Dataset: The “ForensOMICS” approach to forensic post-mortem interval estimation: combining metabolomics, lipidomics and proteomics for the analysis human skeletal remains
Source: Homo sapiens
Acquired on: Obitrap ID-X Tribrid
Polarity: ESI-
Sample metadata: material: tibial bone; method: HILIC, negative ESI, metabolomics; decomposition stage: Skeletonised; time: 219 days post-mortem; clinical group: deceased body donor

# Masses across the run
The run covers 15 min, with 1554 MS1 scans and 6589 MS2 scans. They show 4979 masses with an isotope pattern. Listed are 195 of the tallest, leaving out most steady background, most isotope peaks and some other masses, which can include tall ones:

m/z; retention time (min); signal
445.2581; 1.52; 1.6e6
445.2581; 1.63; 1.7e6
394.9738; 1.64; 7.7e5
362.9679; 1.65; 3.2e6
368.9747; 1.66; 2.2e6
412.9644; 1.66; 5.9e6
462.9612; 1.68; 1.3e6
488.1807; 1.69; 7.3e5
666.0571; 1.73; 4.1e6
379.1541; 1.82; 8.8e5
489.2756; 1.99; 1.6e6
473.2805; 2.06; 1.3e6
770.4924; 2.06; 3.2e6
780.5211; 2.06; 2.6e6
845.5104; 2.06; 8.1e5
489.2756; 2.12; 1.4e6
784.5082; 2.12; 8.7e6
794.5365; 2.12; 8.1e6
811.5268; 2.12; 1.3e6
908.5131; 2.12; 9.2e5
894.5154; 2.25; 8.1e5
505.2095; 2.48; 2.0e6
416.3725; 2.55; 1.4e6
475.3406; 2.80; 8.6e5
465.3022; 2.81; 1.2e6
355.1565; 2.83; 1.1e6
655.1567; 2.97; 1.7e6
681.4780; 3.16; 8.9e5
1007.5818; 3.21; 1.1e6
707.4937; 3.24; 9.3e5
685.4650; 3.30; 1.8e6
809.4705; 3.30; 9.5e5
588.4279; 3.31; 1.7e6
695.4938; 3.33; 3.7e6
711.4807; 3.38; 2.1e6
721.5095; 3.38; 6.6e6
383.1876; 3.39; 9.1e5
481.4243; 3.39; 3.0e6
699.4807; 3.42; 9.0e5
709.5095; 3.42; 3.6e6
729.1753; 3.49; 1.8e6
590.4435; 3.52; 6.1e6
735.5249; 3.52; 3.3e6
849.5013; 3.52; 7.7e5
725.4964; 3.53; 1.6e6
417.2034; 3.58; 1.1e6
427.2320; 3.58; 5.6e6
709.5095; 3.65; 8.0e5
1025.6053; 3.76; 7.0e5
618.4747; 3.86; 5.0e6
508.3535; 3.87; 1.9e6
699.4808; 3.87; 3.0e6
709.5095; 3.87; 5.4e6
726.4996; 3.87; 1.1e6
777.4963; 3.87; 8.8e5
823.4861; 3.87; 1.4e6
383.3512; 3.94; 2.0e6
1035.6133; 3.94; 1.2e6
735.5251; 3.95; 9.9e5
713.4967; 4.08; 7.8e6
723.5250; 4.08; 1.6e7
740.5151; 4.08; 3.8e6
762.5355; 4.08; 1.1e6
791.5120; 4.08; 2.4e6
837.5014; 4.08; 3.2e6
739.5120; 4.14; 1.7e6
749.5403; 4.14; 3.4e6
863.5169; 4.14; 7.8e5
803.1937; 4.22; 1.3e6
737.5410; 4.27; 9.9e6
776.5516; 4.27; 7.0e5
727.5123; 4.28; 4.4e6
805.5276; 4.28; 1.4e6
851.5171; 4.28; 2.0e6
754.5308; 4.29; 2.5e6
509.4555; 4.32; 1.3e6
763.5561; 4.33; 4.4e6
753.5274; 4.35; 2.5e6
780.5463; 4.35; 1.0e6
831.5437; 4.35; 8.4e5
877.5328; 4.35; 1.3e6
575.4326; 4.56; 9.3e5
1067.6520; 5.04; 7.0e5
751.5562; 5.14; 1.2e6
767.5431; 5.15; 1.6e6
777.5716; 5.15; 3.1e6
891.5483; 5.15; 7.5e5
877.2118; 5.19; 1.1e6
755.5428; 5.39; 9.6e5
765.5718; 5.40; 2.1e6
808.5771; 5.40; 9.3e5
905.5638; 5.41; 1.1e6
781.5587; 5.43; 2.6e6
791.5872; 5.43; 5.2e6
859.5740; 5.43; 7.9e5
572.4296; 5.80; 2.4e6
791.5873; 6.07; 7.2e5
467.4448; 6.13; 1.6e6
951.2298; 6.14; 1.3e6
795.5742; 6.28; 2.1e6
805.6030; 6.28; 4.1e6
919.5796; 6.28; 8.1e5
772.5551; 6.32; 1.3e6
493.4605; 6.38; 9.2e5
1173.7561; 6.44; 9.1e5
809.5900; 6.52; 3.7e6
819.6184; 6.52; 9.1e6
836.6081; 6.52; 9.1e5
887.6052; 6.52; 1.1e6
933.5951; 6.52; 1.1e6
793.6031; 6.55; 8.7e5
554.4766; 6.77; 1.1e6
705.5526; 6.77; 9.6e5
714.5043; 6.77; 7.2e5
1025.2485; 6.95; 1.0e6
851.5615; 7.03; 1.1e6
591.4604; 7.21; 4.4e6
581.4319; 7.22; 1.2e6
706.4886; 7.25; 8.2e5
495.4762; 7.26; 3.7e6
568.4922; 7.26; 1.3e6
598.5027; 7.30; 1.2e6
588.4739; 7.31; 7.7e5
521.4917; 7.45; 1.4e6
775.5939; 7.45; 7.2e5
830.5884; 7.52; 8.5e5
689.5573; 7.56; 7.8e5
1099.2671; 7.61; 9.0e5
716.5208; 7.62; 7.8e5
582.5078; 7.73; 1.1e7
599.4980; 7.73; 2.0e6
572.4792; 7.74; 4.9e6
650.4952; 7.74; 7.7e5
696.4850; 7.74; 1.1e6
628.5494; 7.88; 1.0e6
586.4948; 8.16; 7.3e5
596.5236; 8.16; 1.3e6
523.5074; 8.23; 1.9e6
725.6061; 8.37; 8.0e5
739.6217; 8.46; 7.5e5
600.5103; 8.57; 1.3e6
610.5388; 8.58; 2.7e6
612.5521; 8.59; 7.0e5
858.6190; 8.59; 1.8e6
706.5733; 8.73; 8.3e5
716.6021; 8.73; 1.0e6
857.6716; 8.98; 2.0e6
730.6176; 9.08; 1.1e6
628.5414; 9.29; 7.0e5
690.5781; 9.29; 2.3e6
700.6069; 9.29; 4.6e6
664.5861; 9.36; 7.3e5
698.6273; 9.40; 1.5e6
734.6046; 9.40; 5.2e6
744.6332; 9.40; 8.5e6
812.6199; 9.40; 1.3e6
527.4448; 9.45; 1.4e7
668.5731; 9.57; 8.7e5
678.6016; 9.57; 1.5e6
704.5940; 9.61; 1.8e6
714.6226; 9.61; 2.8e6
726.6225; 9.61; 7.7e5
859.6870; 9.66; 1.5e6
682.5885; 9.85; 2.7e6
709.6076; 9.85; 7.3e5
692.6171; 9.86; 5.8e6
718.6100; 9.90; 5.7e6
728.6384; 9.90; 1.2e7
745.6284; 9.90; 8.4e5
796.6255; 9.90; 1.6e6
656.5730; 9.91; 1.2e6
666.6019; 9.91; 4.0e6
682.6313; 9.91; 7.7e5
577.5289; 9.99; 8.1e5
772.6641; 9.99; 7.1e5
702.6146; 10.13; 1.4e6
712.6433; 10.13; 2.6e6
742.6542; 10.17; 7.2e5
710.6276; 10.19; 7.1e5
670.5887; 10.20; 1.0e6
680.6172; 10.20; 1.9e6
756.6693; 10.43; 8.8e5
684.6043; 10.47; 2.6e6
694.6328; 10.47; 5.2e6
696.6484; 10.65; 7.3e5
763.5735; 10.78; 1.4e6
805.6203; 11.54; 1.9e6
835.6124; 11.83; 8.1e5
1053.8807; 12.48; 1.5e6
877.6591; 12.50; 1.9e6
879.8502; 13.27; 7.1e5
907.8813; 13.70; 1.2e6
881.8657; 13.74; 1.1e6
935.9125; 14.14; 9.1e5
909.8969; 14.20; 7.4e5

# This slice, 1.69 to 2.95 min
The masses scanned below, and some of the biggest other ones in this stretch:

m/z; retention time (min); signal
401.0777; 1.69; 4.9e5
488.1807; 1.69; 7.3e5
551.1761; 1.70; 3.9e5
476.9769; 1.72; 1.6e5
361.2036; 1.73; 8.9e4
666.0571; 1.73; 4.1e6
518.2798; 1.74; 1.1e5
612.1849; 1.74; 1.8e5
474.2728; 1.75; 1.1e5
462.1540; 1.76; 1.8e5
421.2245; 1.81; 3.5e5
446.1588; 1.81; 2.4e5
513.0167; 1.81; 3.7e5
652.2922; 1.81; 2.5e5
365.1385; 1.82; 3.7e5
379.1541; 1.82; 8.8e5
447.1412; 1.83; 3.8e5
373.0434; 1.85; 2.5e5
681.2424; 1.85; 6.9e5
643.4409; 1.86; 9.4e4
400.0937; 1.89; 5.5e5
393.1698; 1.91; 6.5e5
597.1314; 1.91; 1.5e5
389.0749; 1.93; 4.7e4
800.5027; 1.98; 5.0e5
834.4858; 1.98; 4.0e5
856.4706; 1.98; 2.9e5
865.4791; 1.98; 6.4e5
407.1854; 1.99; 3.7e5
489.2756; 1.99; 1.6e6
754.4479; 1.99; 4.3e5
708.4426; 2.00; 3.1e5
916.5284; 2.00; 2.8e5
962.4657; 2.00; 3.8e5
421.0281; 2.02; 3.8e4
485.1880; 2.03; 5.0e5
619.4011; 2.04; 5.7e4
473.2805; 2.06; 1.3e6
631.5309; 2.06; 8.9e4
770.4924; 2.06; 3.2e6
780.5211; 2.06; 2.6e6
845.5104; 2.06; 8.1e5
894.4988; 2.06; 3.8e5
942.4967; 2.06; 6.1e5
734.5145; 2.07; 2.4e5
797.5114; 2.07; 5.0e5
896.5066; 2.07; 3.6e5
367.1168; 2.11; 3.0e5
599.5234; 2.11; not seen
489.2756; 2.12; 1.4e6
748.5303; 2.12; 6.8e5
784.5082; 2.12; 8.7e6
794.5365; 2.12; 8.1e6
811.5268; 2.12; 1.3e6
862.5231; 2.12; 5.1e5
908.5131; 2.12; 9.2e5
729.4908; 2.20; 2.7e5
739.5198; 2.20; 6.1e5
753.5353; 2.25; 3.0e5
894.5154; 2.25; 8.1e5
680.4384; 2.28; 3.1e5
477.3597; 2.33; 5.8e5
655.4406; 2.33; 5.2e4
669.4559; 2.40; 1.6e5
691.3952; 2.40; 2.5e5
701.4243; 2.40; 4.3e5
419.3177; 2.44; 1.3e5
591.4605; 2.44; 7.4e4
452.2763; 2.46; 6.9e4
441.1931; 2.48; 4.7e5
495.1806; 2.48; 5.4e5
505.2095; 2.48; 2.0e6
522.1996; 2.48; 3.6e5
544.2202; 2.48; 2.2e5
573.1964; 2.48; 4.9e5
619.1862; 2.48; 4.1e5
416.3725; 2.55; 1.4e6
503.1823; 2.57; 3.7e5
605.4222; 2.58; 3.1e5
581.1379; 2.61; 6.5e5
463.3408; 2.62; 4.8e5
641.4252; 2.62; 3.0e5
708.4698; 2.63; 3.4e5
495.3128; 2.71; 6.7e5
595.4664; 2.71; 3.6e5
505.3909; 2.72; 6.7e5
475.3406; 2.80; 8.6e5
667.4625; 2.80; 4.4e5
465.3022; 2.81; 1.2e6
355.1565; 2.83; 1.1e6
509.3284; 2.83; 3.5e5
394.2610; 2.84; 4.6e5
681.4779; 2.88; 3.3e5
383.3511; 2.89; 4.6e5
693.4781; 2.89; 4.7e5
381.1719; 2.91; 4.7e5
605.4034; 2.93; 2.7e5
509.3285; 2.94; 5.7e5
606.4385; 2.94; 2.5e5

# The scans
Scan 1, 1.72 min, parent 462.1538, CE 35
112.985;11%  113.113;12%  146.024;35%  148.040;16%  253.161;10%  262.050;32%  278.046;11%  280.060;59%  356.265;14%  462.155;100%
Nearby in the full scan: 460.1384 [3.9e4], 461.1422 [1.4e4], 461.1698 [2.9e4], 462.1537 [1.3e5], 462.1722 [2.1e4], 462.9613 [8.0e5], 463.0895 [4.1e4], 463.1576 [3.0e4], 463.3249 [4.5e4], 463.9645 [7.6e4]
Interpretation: Likely formula C26H25NO7 ([M-H]-, ion C26H24NO7-). This scan alone may not settle the call. (p = 0.80).
Peak formulas, by exact mass: 148.040 = C8H6NO2-; 280.060 = C16H10NO4-; 462.155 = C26H24NO7- precursor

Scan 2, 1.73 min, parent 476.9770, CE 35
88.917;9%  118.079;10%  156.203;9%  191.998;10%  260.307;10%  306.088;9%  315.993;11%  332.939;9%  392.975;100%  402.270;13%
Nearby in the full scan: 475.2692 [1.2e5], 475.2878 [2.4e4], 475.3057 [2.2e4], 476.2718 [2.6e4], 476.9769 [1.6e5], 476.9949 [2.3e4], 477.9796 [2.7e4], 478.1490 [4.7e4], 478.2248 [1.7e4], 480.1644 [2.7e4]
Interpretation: Likely inorganic or metal-containing ion. This scan alone may not settle the call. (p = 0.78)

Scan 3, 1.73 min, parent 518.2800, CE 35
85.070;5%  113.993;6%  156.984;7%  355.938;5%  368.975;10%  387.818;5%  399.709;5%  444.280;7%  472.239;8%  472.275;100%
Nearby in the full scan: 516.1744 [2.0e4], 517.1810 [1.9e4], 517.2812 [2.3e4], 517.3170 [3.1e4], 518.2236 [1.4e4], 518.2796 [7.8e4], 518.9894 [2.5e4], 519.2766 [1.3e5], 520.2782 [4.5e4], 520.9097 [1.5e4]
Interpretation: Tentative composition C22H40N5O9-. This ion alone may not settle the call. (p = 0.89).
Peak formulas, by exact mass: 444.280 = C20H38N5O6- loss of C2H2O3; 472.239 = C20H34N5O8- loss of C2H6O; 472.275 = C21H38N5O7- loss of CH2O2

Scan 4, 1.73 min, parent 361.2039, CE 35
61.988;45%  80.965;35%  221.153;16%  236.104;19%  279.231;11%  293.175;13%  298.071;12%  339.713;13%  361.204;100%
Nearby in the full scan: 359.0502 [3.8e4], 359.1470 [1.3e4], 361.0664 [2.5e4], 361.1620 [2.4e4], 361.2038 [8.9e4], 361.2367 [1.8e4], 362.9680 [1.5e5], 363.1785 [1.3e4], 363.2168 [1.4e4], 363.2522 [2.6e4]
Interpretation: Tentative composition C18H33O5S-. This ion alone may not settle the call.

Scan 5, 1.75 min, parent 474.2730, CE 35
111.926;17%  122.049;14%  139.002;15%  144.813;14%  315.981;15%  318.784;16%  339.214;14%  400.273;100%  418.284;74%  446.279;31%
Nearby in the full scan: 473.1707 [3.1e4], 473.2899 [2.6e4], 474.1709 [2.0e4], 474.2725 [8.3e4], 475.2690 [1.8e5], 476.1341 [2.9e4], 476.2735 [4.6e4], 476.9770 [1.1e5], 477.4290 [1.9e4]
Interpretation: Neutral losses: CO to 446.279, C2H2O3 to 400.273.

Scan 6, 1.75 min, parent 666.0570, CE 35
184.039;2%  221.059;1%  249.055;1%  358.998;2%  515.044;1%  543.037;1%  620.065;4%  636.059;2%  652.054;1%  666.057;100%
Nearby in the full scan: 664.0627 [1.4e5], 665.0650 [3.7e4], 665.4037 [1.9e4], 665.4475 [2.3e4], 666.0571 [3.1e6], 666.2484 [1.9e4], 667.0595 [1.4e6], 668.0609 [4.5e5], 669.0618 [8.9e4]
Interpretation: Ranked ion formulas (unconfirmed): C19H25NO23P-, score 0.09.

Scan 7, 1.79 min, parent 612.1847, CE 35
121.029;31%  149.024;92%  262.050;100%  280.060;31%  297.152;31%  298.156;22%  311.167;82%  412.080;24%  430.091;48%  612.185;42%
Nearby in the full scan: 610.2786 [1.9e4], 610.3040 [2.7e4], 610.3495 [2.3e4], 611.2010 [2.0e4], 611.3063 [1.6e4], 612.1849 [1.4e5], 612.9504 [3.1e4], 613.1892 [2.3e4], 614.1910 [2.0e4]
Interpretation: Ranked ion formulas (unconfirmed): C27H35NO13P-, score 0.32; C34H30NO10-, score 0.13.

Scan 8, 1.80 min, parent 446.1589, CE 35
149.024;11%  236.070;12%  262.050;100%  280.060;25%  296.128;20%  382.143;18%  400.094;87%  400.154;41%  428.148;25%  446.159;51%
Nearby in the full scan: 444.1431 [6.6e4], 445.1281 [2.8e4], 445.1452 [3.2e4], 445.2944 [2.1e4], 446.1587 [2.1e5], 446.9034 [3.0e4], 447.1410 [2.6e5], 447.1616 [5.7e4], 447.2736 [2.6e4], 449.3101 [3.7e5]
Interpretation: Tentative composition C26H24NO6-. (p = 0.55).
Peak formulas, by exact mass: 149.024 = C8H5O3-; 236.070 = C15H10NO2-; 280.060 = C16H10NO4-; 296.128 = C18H18NO3-; 382.143 = C25H20NO3- loss of CH2O2 + H2O; 400.154 = C25H22NO4- loss of CH2O2; 428.148 = C26H22NO5- loss of H2O; 446.159 = C26H24NO6- precursor

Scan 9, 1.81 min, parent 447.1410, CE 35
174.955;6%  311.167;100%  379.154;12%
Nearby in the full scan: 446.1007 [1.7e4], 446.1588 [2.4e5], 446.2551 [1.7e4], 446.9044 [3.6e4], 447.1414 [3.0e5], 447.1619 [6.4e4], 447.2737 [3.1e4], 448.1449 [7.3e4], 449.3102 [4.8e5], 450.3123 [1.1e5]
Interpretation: Ranked ion formulas (unconfirmed): C14H28N2O12P-, score 0.10.

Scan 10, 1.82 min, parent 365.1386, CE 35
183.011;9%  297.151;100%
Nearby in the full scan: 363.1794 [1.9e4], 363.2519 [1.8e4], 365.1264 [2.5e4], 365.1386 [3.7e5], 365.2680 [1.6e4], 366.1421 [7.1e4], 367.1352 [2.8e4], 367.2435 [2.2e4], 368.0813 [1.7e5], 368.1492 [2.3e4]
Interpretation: Ranked ion formulas (unconfirmed): C19H25O5S-, score 0.25.

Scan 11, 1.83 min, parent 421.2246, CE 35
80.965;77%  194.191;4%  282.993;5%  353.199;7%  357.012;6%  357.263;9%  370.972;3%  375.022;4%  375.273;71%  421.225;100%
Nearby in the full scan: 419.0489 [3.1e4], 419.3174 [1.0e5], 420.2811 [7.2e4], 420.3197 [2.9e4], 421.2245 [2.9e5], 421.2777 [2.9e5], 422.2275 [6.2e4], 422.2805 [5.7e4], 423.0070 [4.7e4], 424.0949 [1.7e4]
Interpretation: [M-H]- of C20H38O7S; probably Docusate, CCCCC(CC)COC(=O)CC(C(=O)OCC(CC)CCCC)S(=O)(=O)O or a near isomer. (p = 0.73) Class: Fatty Acyls. This scan alone may not settle the call. The spectrum may be mixed.
Structure candidates for C20H38O7S [M-H]-, most likely first: Docusate, CCCCC(CC)COC(=O)CC(C(=O)OCC(CC)CCCC)S(=O)(=O)O, p=0.46; 1,4-dioctoxy-1,4-dioxobutane-2-sulfonic acid, CCCCCCCCOC(=O)CC(C(=O)OCCCCCCCC)S(=O)(=O)O, p=0.09; CC(COC(=O)CC(C(=O)OCC(C)CC(C)(C)C)S(=O)(=O)O)CC(C)(C)C, p=0.06; 1,4-di(octan-3-yloxy)-1,4-dioxobutane-2-sulfonic acid, CCCCCC(CC)OC(=O)CC(C(=O)OC(CC)CCCCC)S(=O)(=O)O, p=0.04; 2,3-bis(2-ethylhexyl)-2-sulfobutanedioic acid, CCCCC(CC)CC(C(=O)O)C(CC(CC)CCCC)(C(=O)O)S(=O)(=O)O, p=0.03; not listed, p=0.32
Peak formulas, by exact mass: 80.965 = HO3S-; 357.263 = C20H37O5- loss of O2S; 421.225 = C20H37O7S- precursor

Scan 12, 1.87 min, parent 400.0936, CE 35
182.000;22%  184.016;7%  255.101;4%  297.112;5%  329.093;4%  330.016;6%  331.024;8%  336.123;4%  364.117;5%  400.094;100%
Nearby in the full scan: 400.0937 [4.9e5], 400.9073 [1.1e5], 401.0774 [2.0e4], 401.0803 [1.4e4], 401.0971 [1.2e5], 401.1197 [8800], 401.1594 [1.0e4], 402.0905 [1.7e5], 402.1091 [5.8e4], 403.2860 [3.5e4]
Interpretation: Likely formula C21H20ClNO5 ([M-H]-, ion C21H19ClNO5-). (p = 0.96).
Peak formulas, by exact mass: 182.000 = C8H5ClNO2-; 184.016 = C8H7ClNO2-; 255.101 = C16H15O3-; 297.112 = C18H17O4-; 329.093 = C19H18ClO3- loss of C2HNO2; 330.016 = C16H9ClNO5- loss of C5H10; 336.123 = C20H18NO4- loss of CHClO; 364.117 = C21H18NO5- loss of HCl; 400.094 = C21H19ClNO5- precursor

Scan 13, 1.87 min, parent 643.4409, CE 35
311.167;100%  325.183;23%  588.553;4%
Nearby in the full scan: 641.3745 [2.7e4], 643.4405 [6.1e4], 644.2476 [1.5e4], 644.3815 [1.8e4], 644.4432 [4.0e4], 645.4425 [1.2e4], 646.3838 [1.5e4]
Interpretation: Tentative composition C35H63O10-. This ion alone may not settle the call. (p = 0.65).
Peak formulas, by exact mass: 311.167 = C13H27O8-; 325.183 = C14H29O8-

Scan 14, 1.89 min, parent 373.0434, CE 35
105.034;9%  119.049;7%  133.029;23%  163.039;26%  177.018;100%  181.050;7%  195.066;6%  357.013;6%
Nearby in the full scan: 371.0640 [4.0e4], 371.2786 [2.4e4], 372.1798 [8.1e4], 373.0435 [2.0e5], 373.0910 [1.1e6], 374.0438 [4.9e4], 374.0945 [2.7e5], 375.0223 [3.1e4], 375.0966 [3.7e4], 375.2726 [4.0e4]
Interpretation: Ranked ion formulas (unconfirmed): C11H17O12S-, score 0.12. The spectrum may be mixed.

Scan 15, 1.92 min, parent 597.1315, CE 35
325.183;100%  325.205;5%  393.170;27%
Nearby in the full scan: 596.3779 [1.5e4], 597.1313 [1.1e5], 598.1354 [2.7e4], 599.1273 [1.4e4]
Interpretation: Ranked ion formulas (unconfirmed): C24H29N4O10S2-, score 0.11.

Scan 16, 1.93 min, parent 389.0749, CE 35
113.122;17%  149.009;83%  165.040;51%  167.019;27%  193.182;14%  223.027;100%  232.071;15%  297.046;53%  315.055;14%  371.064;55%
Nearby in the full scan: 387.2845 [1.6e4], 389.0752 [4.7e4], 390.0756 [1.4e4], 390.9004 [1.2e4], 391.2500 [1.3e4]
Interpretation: Ranked ion formulas (unconfirmed): C14H18N2O9P-, score 0.59; C17H17N4O3S2-, score 0.21. If right, neutral C14H19N2O9P, [M-H]-. Under C14H18N2O9P-: assigned ions: 371.064 C14H16N2O8P-, 297.046 C8H14N2O8P-, 232.071 C9H15NO4P-, 223.027 C9H8N2O3P-, 165.040 C5H9O6-, 149.009 C4H5O6-. Neutral losses: H2O to 371.064.

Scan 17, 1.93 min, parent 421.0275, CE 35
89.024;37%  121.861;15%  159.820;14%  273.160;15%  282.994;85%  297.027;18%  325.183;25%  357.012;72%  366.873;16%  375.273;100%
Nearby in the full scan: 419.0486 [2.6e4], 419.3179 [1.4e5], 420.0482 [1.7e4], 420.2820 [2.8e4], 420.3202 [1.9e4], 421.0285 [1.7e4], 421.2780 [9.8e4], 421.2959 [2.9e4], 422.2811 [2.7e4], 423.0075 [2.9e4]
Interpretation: Neutral losses: CH2O2 + H2O to 357.012. The spectrum may be mixed.

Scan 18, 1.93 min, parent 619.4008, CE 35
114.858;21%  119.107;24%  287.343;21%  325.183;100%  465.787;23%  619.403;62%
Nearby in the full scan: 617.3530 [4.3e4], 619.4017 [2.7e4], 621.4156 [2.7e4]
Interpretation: Ranked ion formulas (unconfirmed): C32H59O11-, score 0.10.

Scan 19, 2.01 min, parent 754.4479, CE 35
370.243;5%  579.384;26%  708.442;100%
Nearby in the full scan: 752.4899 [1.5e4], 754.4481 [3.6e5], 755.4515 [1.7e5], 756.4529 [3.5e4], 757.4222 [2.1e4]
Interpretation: Ranked ion formulas (unconfirmed): C38H64N3O12-, score 0.30. Neutral losses: CH2O2 to 708.442.

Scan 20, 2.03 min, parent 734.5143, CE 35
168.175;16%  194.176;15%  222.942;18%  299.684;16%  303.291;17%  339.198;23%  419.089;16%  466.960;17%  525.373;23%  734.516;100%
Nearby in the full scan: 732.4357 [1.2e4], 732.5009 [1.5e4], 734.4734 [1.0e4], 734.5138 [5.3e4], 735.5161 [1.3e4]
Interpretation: Ion formula C38H68N7O7-; adduct and structure open. This ion alone may not settle the call.

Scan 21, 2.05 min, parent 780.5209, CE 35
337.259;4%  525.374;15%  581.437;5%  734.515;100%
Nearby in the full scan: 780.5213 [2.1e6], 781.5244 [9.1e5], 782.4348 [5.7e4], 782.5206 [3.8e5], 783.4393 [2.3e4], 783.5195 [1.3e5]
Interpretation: Elutes with scan 20, and together they fit one molecule, C38H69N7O7, as [M-H]- there and [M+HCOO]- here. The ion is then C39H70N7O9-.
Peak formulas, by exact mass: 734.515 = C38H68N7O7- loss of CH2O2

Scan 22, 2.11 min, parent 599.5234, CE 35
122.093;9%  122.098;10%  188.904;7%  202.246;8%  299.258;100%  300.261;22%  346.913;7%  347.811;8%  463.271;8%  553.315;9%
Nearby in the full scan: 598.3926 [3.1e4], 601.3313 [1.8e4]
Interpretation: Ion formula C36H71O6-; adduct and structure open. This scan alone may not settle the call. (p = 0.95).
Peak formulas, by exact mass: 299.258 = C18H35O3-

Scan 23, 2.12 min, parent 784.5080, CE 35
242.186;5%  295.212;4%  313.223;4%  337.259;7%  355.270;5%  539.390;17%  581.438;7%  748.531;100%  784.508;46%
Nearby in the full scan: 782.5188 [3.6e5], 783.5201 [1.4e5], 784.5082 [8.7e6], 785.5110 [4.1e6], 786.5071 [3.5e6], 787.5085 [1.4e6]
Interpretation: Likely formula C39H71N7O7 ([M+Cl]-, ion C39H71ClN7O7-). (p = 0.91). Class: Carboxylic acids and derivatives.
Peak formulas, by exact mass: 242.186 = C12H24N3O2-; 313.223 = C15H29N4O3-; 748.531 = C39H70N7O7- loss of HCl; 784.508 = C39H71ClN7O7- precursor

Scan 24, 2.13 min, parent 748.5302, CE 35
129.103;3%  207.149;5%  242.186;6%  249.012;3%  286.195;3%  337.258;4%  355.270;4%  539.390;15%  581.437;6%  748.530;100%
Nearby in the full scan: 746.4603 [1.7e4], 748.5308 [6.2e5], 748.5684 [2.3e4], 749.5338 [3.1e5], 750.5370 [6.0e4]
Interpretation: Comes out with scan 23, and together they fit one molecule, C39H71N7O7, as [M+Cl]- there and [M-H]- here. That would make the ion C39H70N7O7-.
Peak formulas, by exact mass: 129.103 = C6H13N2O-; 207.149 = C12H19N2O-; 242.186 = C12H24N3O2-; 748.530 = C39H70N7O7- precursor

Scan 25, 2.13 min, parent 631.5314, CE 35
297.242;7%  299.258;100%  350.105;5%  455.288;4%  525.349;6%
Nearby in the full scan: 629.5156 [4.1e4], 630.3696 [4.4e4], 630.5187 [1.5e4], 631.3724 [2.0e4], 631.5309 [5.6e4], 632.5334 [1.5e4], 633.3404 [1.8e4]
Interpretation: Ranked ion formulas (unconfirmed): C40H71O5-, score 0.35.

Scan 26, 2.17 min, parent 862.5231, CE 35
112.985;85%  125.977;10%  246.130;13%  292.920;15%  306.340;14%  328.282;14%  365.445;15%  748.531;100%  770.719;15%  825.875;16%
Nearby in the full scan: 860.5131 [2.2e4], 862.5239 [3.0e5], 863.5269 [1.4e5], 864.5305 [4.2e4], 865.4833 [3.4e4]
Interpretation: Comes out with scan 23, and the two masses fit one molecule, C39H71N7O7, as [M+Cl]- there and [M+CF3COO]- here. Without that clue: Ion formula C41H73N7NaO11-; adduct and structure open. This ion alone may not settle the call. (p = 0.97).
Peak formulas, by exact mass: 112.985 = C2H2NaO4-

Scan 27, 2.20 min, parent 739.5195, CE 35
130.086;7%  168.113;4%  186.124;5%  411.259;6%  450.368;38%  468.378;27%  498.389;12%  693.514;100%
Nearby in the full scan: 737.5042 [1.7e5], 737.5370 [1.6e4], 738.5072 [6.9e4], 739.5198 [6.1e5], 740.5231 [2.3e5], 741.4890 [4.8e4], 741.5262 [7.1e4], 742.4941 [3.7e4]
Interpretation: Ion formula C39H71N4O9-; adduct and structure open. (p = 0.99).
Peak formulas, by exact mass: 130.086 = C6H12NO2-; 168.113 = C8H14N3O-; 186.124 = C8H16N3O2-; 450.368 = C26H48N3O3-; 468.378 = C26H50N3O4-; 693.514 = C38H69N4O7- loss of CH2O2

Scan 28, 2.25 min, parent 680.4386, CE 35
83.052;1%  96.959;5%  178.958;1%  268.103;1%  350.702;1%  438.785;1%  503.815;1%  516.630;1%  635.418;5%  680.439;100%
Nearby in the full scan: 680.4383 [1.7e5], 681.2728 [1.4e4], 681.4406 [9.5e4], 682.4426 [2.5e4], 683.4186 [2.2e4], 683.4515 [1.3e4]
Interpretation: Neutral losses: CH3NO to 635.418.

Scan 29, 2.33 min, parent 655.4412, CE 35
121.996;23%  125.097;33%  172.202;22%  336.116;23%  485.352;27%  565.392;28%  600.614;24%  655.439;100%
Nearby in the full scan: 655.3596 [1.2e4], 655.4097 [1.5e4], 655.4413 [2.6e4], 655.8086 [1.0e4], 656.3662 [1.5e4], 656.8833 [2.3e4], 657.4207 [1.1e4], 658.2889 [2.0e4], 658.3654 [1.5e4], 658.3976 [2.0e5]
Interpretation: Ion formula C36H63O10-; adduct and structure open. This scan alone may not settle the call. The spectrum may be mixed.

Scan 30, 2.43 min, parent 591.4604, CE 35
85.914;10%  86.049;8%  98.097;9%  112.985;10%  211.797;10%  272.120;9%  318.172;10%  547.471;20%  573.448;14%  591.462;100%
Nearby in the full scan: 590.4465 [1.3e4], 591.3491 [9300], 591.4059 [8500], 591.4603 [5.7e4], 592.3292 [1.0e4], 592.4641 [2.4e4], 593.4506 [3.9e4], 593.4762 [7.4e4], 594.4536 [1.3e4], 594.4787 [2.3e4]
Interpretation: Ion formula C36H63O6-; adduct and structure open. This scan alone may not settle the call.

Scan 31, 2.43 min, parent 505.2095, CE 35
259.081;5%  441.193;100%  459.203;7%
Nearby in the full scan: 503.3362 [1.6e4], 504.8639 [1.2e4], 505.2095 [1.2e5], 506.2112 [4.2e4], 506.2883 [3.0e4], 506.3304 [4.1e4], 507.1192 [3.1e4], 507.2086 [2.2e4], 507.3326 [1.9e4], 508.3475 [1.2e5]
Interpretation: Ranked ion formulas (unconfirmed): C25H34N2O7P-, score 0.14. Neutral losses: CH2O2 + H2O to 441.193.

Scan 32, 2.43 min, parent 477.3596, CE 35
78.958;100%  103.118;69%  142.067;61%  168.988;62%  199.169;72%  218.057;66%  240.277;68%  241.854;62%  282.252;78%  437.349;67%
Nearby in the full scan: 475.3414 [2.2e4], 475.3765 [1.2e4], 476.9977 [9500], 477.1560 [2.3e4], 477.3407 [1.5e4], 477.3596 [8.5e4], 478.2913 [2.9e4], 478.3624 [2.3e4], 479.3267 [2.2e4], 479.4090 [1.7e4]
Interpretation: Tentative composition C29H49O5-. This ion alone may not settle the call. Much of the strong signal is not assigned to this ion.

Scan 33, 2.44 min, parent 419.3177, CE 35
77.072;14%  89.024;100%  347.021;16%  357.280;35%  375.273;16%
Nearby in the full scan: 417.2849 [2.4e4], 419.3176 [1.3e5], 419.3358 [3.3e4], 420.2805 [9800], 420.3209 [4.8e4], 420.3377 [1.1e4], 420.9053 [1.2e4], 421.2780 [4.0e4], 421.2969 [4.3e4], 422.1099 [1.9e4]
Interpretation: Ranked ion formulas (unconfirmed): C26H43O4-, score 0.57. If right, neutral C26H44O4, [M-H]-. Under C26H43O4-: fragments: 357.280 C24H37O2-, 89.024 C3H5O3-.

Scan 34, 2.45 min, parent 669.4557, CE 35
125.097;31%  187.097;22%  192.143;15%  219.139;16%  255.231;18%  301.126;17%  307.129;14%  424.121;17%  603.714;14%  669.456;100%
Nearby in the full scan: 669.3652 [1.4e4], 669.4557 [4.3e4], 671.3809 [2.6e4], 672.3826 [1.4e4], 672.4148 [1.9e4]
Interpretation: Tentative composition C37H65O10-.
Peak formulas, by exact mass: 125.097 = C8H13O-; 187.097 = C9H15O4-; 219.139 = C14H19O2-; 255.231 = C16H31O2-; 301.126 = C14H21O7-; 669.456 = C37H65O10- precursor

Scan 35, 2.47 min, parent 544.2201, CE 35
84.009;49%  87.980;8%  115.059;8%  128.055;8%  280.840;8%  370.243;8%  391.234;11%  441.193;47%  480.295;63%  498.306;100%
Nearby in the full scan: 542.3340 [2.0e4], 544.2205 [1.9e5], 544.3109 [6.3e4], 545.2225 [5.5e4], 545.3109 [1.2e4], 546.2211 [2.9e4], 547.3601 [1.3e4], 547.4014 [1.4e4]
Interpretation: Unknown.

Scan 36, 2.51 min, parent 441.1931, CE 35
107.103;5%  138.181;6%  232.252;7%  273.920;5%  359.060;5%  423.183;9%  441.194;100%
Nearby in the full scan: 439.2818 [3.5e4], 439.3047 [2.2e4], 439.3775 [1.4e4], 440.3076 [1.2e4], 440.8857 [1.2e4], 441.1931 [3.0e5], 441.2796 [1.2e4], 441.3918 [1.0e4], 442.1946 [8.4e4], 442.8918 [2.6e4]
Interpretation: [M-H]- of C23H27FN4O4, probably Cc1[nH]c(C=C2C(=O)Nc3ccc(F)cc32)c(C)c1C(=O)NCC(O)CN1CCOCC1.

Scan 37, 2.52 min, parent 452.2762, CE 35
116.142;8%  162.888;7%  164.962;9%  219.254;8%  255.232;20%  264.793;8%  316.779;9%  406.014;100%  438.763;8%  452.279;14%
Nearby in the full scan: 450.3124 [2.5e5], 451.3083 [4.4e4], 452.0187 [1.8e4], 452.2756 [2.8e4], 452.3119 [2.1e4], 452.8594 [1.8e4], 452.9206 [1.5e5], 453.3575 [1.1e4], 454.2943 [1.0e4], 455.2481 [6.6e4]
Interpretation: Tentative composition C21H43NO7P-. This scan alone may not settle the call. Much of the strong signal is not assigned to this ion. The spectrum may be mixed.

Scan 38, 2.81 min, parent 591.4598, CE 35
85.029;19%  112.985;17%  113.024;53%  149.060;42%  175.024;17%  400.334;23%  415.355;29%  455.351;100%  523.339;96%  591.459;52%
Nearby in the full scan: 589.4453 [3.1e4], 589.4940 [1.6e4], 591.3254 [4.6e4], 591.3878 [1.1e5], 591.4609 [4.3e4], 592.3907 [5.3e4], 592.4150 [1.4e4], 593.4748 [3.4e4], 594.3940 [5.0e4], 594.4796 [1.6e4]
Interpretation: Ion formula C36H63O6-; adduct and structure open. This scan alone may not settle the call. The spectrum may be mixed.

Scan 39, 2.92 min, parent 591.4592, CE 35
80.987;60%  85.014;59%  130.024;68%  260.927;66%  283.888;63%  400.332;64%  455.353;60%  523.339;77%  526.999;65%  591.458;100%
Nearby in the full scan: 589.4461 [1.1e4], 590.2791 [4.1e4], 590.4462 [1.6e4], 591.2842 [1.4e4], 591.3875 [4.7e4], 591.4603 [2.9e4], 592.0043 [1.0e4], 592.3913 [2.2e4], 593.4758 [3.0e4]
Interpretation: Tentative composition C36H63O6-. This scan alone may not settle the call. Much of the strong signal is not assigned to this ion. The spectrum may be mixed.

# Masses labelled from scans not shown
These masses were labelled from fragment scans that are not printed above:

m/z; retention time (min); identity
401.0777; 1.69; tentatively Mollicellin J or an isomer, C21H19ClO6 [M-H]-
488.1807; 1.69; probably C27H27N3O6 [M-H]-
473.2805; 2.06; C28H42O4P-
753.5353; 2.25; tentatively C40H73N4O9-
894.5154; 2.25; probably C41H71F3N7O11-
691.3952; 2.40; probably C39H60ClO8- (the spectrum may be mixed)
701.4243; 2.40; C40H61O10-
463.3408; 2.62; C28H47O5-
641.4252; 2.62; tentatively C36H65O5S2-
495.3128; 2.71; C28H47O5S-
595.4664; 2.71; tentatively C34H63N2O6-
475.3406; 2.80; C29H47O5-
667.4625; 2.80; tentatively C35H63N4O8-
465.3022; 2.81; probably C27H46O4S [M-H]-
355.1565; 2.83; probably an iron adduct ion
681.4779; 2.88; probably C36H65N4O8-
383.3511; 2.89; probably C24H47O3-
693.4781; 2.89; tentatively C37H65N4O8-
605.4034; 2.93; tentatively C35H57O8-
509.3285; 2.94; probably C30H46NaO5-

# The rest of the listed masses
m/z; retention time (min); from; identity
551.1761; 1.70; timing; probably [M+NO3]- of the molecule that gives 488.1807 (C27H27N3O6)
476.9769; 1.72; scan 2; probably an inorganic or metal-containing ion
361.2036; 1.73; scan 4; tentatively C18H33O5S-
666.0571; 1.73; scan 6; no label
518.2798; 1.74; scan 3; tentatively C22H40N5O9-
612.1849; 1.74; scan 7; no label
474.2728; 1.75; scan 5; no label
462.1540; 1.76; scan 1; probably C26H25NO7 [M-H]-
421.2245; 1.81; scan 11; likely Docusate or an isomer, C20H38O7S [M-H]- (the spectrum may be mixed), usually a lab contaminant
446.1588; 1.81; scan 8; tentatively C26H24NO6-
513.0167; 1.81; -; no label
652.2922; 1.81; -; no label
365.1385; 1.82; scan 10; no label
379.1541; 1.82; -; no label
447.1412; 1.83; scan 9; no label
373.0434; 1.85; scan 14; no label
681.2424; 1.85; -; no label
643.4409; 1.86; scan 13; tentatively C35H63O10-
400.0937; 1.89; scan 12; probably C21H20ClNO5 [M-H]-
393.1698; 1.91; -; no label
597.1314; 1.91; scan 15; no label
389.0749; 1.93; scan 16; no label
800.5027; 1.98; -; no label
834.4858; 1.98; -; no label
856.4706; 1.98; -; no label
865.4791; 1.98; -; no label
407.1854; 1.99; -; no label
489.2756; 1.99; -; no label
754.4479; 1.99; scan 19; no label
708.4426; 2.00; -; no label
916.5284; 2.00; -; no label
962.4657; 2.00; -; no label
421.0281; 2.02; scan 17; no label
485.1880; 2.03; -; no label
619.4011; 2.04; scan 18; no label
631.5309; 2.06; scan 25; no label
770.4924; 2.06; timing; probably [M+Cl]- of the molecule that gives 780.5211 (C38H69N7O7)
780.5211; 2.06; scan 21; C39H70N7O9-, which with 734.5145, 770.4924 and 797.5114 fits [M+HCOO]- of C38H69N7O7
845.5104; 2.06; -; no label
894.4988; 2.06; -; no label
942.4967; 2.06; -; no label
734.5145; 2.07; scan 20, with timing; probably [M-H]- of the molecule that gives 780.5211 (C38H69N7O7)
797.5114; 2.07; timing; probably [M+NO3]- of the molecule that gives 780.5211 (C38H69N7O7)
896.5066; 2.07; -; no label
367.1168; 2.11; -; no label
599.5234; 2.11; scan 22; probably C36H71O6- (not in the survey scan, so doubtful)
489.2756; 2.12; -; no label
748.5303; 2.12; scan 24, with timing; probably [M-H]- of the molecule that gives 784.5082 (C39H71N7O7)
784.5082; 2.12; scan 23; probably C39H71N7O7 [M+Cl]-
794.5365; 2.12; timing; probably [M+HCOO]- of the molecule that gives 784.5082 (C39H71N7O7)
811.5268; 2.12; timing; probably [M+NO3]- of the molecule that gives 784.5082 (C39H71N7O7)
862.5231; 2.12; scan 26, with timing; probably C41H73N7NaO11-, though it may just be [M+CF3COO]- of the molecule that gives 784.5082 (C39H71N7O7)
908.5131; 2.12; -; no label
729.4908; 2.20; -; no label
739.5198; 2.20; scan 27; C39H71N4O9-
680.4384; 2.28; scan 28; no label
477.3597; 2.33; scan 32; tentatively C29H49O5- (the spectrum may be mixed)
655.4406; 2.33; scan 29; probably C36H63O10- (the spectrum may be mixed)
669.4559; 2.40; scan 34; tentatively C37H65O10-
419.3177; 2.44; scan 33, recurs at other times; no label (perhaps background, or a peak's tail)
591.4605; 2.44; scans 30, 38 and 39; probably C36H63O6-
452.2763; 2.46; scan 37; tentatively C21H43NO7P- (the spectrum may be mixed)
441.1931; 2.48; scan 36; likely Cc1[nH]c(C=C2C(=O)Nc3ccc(F)cc32)c(C)c1C(=O)NCC(O)CN1CCOCC1, C23H27FN4O4 [M-H]-
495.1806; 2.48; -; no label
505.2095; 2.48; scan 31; no label
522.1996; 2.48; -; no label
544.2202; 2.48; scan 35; no label
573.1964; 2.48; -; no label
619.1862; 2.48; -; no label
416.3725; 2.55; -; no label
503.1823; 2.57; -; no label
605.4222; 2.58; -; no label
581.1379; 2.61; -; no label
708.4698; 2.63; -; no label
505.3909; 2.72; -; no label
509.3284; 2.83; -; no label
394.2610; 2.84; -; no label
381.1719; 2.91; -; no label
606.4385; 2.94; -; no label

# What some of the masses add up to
- At 1.69 min, 2 masses probably come from one molecule, C27H27N3O6: 488.1807 [M-H]- and 551.1761 [M+NO3]-.
- At 2.06 min, 4 masses probably come from one molecule, C38H69N7O7: 780.5211 [M+HCOO]-, 734.5145 [M-H]-, 770.4924 [M+Cl]- and 797.5114 [M+NO3]-.
- At 2.12 min, 4 masses probably come from one molecule, C39H71N7O7: 784.5082 [M+Cl]-, 748.5303 [M-H]-, 794.5365 [M+HCOO]- and 811.5268 [M+NO3]-.